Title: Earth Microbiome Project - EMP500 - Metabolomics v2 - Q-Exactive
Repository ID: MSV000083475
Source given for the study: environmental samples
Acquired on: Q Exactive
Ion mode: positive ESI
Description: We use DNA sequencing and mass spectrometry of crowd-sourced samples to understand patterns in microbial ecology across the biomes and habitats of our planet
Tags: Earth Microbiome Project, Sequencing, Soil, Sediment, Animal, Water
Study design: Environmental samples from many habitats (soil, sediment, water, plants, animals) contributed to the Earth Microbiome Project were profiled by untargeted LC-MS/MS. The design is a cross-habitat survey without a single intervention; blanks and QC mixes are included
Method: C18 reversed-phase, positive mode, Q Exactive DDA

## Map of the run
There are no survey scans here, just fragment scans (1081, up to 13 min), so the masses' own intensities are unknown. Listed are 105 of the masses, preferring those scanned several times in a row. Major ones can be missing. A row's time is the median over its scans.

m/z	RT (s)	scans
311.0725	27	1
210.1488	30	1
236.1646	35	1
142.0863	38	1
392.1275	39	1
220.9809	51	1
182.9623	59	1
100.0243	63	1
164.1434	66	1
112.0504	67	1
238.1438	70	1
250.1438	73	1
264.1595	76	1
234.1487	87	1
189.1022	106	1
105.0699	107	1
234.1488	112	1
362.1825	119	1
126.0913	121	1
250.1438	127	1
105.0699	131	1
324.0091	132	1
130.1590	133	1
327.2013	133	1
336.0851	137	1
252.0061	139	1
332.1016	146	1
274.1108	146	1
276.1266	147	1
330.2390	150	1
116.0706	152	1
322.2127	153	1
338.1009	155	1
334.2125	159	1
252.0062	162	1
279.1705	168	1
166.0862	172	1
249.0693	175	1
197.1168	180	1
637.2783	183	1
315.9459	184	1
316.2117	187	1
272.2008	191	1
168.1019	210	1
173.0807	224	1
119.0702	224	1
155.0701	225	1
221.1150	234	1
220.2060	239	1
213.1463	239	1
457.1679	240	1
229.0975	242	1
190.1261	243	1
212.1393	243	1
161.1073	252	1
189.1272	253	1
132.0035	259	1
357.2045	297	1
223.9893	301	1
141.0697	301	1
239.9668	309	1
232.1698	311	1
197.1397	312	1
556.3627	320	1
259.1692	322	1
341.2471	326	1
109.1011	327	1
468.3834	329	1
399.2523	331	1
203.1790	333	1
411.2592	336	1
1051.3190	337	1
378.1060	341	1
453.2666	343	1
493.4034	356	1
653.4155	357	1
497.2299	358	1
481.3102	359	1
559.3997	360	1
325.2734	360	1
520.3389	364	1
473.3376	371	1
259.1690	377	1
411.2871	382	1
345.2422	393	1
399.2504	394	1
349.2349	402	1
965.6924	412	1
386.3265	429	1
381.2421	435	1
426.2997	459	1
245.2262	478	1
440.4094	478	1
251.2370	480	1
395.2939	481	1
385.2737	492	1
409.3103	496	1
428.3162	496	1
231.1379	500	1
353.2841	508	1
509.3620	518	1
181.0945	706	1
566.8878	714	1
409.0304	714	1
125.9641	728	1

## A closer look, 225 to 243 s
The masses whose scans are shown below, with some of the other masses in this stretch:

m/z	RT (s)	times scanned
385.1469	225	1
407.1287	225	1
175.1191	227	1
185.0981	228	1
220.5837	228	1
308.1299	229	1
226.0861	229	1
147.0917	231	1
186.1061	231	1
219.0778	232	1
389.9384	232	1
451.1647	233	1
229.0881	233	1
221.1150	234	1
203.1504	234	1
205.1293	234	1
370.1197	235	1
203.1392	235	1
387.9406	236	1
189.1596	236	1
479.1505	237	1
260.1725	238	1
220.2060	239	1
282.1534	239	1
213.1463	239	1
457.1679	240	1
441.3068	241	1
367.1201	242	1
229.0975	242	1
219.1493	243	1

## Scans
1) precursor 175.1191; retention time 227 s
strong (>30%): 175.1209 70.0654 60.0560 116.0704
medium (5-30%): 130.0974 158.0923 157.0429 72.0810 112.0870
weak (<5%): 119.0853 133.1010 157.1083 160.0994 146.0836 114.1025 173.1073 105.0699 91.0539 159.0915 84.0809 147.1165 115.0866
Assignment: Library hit: Arginine; C6H14N4O2; [M+H]+; NC(N)=NCCCC(N)C(=O)O. A positional isomer or stereoisomer could give the same spectrum. (Organic acids and derivatives > Carboxylic acids and derivatives).
Peak assignments: 70.0654 C4H8N+ loss of C2H7N3O2; 72.0810 C4H10N+ loss of C2H5N3O2; 112.0870 C5H10N3+ loss of CH5NO2; 114.1025 C5H12N3+ loss of CH3NO2; 115.0866 C5H11N2O+ loss of CH4N2O; 116.0704 C5H10NO2+ (*CCCC(N)C(=O)O); 130.0974 C5H12N3O+ loss of CH3NO; 157.1083 C6H13N4O+ loss of H2O; 158.0923 C6H12N3O2+ loss of NH3; 175.1209 C6H15N4O2+ (precursor)

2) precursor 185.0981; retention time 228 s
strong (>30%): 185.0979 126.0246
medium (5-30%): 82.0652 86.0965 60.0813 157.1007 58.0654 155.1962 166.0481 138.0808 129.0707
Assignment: Precursor loses C3H9N to 126.0246. Formula: undetermined. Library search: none.

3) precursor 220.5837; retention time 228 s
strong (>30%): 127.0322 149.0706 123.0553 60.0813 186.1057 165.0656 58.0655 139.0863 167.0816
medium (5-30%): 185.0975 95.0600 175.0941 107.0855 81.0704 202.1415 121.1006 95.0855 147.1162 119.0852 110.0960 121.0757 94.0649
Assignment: Formula: undetermined. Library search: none.

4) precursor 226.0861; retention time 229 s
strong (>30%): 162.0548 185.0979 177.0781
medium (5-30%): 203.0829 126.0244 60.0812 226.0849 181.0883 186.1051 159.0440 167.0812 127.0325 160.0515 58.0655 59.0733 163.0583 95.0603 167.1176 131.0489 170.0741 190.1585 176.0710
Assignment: Tentative composition C14H12NO2+.

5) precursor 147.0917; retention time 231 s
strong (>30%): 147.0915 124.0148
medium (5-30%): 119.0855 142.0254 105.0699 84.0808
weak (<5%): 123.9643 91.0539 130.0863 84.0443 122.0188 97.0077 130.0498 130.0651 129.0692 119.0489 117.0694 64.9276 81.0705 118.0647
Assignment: Tentative composition C9H11N2+. This ion alone may not settle the call.

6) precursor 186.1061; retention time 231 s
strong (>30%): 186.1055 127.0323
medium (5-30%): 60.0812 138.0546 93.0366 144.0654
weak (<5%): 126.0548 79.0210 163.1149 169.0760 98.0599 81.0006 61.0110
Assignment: Ion C8H16N3S+, likely [M+H]+ of C8H15N3S; structure open. This scan alone may not settle the call. Confidence 0.82.
Peak assignments: 60.0812 C3H10N+ loss of C5H6N2S; 127.0323 C5H7N2S+ loss of C3H9N; 186.1055 C8H16N3S+ (precursor)

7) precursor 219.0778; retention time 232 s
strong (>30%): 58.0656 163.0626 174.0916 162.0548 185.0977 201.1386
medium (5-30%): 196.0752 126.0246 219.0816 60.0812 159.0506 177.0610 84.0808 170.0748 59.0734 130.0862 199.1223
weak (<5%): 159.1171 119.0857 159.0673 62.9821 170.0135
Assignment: By mass alone: 130.0862 C6H12NO2+. Formula: undetermined. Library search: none.

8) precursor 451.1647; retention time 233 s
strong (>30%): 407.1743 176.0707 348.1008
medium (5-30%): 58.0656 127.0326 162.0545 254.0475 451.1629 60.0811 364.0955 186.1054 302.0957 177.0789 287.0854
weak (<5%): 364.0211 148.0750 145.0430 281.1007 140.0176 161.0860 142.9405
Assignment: Precursor loses CO2 to 407.1743. By mass alone: 60.0811 C3H10N+, 58.0656 C3H8N+. Candidate ion formulas, none certain: C20H27N4O6S+, score 0.24. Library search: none.

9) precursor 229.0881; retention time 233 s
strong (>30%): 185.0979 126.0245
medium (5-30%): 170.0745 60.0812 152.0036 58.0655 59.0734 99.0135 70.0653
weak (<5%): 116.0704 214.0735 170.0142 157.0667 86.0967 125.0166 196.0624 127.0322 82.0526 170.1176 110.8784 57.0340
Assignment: Precursor loses CO2 to 185.0979. Formula: undetermined. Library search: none.

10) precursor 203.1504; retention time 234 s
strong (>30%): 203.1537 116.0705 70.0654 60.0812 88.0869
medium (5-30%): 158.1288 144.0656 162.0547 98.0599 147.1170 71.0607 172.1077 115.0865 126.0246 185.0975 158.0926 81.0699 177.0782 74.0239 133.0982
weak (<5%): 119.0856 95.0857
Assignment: C8H18N4O2, [M+H]+: N,N-dimethylarginine or an isomer (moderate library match). C(CCC(N)C(=O)O)NC(=N)N(C)C The spectrum does not separate it from Symmetric dimethylarginine (CN=C(NC)NCCCC(N)C(=O)O).
Peak assignments: 70.0654 C4H8N+ loss of C4H11N3O2; 71.0607 C3H7N2+ loss of C5H12N2O2; 88.0869 C3H10N3+ loss of C5H9NO2; 115.0865 C5H11N2O+ loss of C3H8N2O; 116.0705 C5H10NO2+ loss of C3H9N3; 158.0926 C6H12N3O2+ loss of C2H7N; 158.1288 C7H16N3O+ loss of CH3NO

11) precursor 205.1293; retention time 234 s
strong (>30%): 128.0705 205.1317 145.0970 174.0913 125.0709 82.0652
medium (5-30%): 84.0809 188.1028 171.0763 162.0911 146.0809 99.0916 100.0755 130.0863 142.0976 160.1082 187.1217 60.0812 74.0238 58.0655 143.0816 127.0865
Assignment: Precursor loses NH3 to 188.1028, CH3NO to 160.1082. By mass alone: 160.1082 C6H14N3O2+, 146.0809 C6H12NO3+, 145.0970 C6H13N2O2+, 143.0816 C6H11N2O2+, 142.0976 C6H12N3O+, 130.0863 C6H12NO2+, 128.0705 C6H10NO2+, 127.0865 C6H11N2O+, 125.0709 C6H9N2O+, 100.0755 C5H10NO+, 99.0916 C5H11N2+, 84.0809 C5H10N+, 82.0652 C5H8N+, 74.0238 C2H4NO2+, 60.0812 C3H10N+, 58.0655 C3H8N+. Often a marker: 84.0809 (lysine or pipecolate immonium); isomers are possible. Formula: undetermined. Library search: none.

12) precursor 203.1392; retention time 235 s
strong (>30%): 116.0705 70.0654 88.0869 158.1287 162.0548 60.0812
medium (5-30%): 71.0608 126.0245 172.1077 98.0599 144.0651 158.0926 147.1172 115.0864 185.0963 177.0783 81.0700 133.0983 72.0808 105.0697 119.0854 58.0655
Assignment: Ion C9H19N2O3+, likely [M+H]+ of C9H18N2O3; structure open. Confidence 0.87.
Peak assignments: 58.0655 C3H8N+ loss of C6H11NO3; 60.0812 C3H10N+ loss of C6H9NO3; 70.0654 C4H8N+ loss of C5H11NO3; 71.0608 C3H7N2+ loss of C6H12O3; 72.0808 C4H10N+ loss of C5H9NO3; 81.0700 C6H9+ loss of C3H10N2O3; 98.0599 C5H8NO+ loss of C4H11NO2; 105.0697 C8H9+; 115.0864 C5H11N2O+ loss of C4H8O2; 116.0705 C5H10NO2+ loss of C4H9NO; 144.0651 C6H10NO3+ loss of C3H9N

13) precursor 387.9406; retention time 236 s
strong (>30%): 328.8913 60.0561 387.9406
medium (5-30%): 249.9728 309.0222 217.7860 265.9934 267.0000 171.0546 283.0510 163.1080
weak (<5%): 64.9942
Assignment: Ion C11H12Br2N5O+, likely [M+H]+ of C11H11Br2N5O; structure open. Confidence 0.96.
Peak assignments: 171.0546 C10H7N2O+; 249.9728 C8H5BrN5+ loss of C3H7BrO; 328.8913 C10H7Br2N2O+ loss of CH5N3; 387.9406 C11H12Br2N5O+ (precursor)
Candidates for C11H11Br2N5O [M+H]+, with the chance of each: cylindradine A, NC1=NC2c3[nH]c(Br)c(Br)c3C(=O)N3CCCC23N1: 0.17; Dibromoisophakellin, N=C1NC2c3c([nH]c(Br)c3Br)C(=O)N3CCCC23N1: 0.13; Dibromophakellin - CASMI2016 Category 1 - Challenge 6, NC1=NC2n3c(cc(Br)c3Br)C(=O)N3CCCC23N1: 0.06; other: 0.64

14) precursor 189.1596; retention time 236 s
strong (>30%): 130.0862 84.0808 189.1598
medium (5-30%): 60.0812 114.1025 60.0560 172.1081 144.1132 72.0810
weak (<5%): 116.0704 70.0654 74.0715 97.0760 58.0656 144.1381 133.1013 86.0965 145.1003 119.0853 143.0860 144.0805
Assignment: The ion is C9H21N2O2+. Confidence 1.00. Class: Carboxylic acids and derivatives.
Peak assignments: 60.0812 C3H10N+ loss of C6H11NO2; 72.0810 C4H10N+ loss of C5H11NO2; 84.0808 C5H10N+ loss of C4H11NO2; 116.0704 C5H10NO2+ loss of C4H11N; 130.0862 C6H12NO2+ loss of C3H9N; 189.1598 C9H21N2O2+ (precursor)

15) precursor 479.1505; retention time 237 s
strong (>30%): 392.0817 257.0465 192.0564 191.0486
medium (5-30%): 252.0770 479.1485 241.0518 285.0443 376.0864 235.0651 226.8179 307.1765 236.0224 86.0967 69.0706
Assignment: Candidate ion formulas, none certain: C18H27N2O13+, score 0.61. Top candidate: [M+H]+ of C18H26N2O13. If C18H27N2O13+: peaks explained: 392.0817 C14H18NO12+, 376.0864 C14H18NO11+, 285.0443 C8H13O11+, 86.0967 C5H12N+, 69.0706 C5H9+. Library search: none.

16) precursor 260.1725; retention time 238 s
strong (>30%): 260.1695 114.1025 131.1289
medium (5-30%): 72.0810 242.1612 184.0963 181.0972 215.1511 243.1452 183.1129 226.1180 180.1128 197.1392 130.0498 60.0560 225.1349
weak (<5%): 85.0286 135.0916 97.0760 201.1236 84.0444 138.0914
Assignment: Precursor loses NH3 to 243.1452, H2O to 242.1612, CH3NO to 215.1511, C5H7NO3 to 131.1289. By mass alone: 138.0914 C8H12NO+, 135.0916 C8H11N2+, 131.1289 C5H15N4+, 114.1025 C5H12N3+, 97.0760 C5H9N2+, 84.0444 C4H6NO+, 72.0810 C4H10N+. Candidate ion formulas, none certain: C10H22N5O3+, score 0.24. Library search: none.

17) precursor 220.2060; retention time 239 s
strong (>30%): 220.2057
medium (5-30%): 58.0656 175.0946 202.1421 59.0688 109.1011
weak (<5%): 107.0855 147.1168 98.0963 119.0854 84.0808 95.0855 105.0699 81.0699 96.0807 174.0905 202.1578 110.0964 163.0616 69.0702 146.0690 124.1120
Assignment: Tentative composition C15H26N+. Confidence 0.80.
Peak assignments: 58.0656 C3H8N+ loss of C12H18; 69.0702 C5H9+ loss of C10H17N; 81.0699 C6H9+ loss of C9H17N; 84.0808 C5H10N+ loss of C10H16; 95.0855 C7H11+ loss of C8H15N; 96.0807 C6H10N+ loss of C9H16; 98.0963 C6H12N+ loss of C9H14; 105.0699 C8H9+ loss of C7H17N; 107.0855 C8H11+ loss of C7H15N; 109.1011 C8H13+ loss of C7H13N; 110.0964 C7H12N+ loss of C8H14; 119.0854 C9H11+ loss of C6H15N; 124.1120 C8H14N+ loss of C7H12; 147.1168 C11H15+ loss of C4H11N; 220.2057 C15H26N+ (precursor)

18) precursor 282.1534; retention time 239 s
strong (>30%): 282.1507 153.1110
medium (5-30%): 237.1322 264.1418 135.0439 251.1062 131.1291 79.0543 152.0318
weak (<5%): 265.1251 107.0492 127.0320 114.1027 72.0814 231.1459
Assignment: Precursor loses H2O to 264.1418, CH3NO to 237.1322, C5H7NO3 to 153.1110. By mass alone: 131.1291 C5H15N4+, 114.1027 C5H12N3+, 107.0492 C7H7O+, 79.0543 C6H7+. Candidate ion formulas, none certain: C10H21N5NaO3+, score 0.13. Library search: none.

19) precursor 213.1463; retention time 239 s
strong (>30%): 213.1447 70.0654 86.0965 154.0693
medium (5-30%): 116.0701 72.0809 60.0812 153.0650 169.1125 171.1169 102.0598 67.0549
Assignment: By mass alone: 60.0812 C3H10N+. Formula: undetermined. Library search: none.

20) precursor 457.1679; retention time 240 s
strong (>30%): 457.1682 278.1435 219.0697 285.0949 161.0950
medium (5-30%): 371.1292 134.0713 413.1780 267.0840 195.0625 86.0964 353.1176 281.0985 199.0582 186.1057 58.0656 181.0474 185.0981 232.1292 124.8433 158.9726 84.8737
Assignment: Precursor loses CO2 to 413.1780. By mass alone: 134.0713 C7H8N3+, 86.0964 C5H12N+, 58.0656 C3H8N+. Often a marker: 86.0964 (leucine or isoleucine immonium); isomers are possible. Candidate ion formulas, none certain: C18H29N6O4S2+, score 0.09. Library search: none.

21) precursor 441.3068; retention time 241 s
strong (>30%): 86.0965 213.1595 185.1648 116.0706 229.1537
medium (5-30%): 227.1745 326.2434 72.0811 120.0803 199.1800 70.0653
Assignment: Ion C22H41N4O5+, likely [M+H]+ of C22H40N4O5; structure open. Confidence 0.99.
Peak assignments: 70.0653 C4H8N+; 72.0811 C4H10N+; 86.0965 C5H12N+; 116.0706 C5H10NO2+; 120.0803 C8H10N+; 185.1648 C10H21N2O+; 199.1800 C11H23N2O+; 213.1595 C11H21N2O2+; 227.1745 C12H23N2O2+; 229.1537 C11H21N2O3+; 326.2434 C17H32N3O3+ loss of C5H9NO2

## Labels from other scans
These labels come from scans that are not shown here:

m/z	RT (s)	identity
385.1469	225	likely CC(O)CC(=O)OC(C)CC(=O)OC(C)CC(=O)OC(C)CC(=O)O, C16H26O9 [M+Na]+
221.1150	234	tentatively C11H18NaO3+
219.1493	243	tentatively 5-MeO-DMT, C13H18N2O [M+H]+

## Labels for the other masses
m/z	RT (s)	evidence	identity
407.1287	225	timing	probably [M+2Na-H]+ of the molecule that gives 385.1469 (C16H26O9)
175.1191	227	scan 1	putatively Arginine, C6H14N4O2 [M+H]+
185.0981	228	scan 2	not assigned
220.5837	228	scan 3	not assigned
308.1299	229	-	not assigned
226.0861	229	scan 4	tentatively C14H12NO2+
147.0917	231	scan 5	tentatively C9H11N2+
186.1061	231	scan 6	probably C8H15N3S [M+H]+
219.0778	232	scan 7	not assigned
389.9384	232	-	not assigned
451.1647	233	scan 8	not assigned
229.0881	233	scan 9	not assigned
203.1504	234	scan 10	tentatively N,N-dimethylarginine or an isomer, C8H18N4O2 [M+H]+
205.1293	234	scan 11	not assigned
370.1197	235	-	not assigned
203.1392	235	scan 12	probably C9H18N2O3 [M+H]+
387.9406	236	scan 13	probably C11H11Br2N5O [M+H]+
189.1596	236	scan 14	C9H21N2O2+
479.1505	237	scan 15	not assigned
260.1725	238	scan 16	not assigned
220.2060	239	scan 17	tentatively C15H26N+
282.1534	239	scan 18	not assigned
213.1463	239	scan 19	not assigned
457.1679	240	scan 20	not assigned
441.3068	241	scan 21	probably C22H40N4O5 [M+H]+
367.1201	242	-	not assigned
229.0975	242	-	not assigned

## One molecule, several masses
- At 225 s, 2 masses probably come from one molecule, likely CC(O)CC(=O)OC(C)CC(=O)OC(C)CC(=O)OC(C)CC(=O)O (C16H26O9): 385.1469 [M+Na]+ and 407.1287 [M+2Na-H]+.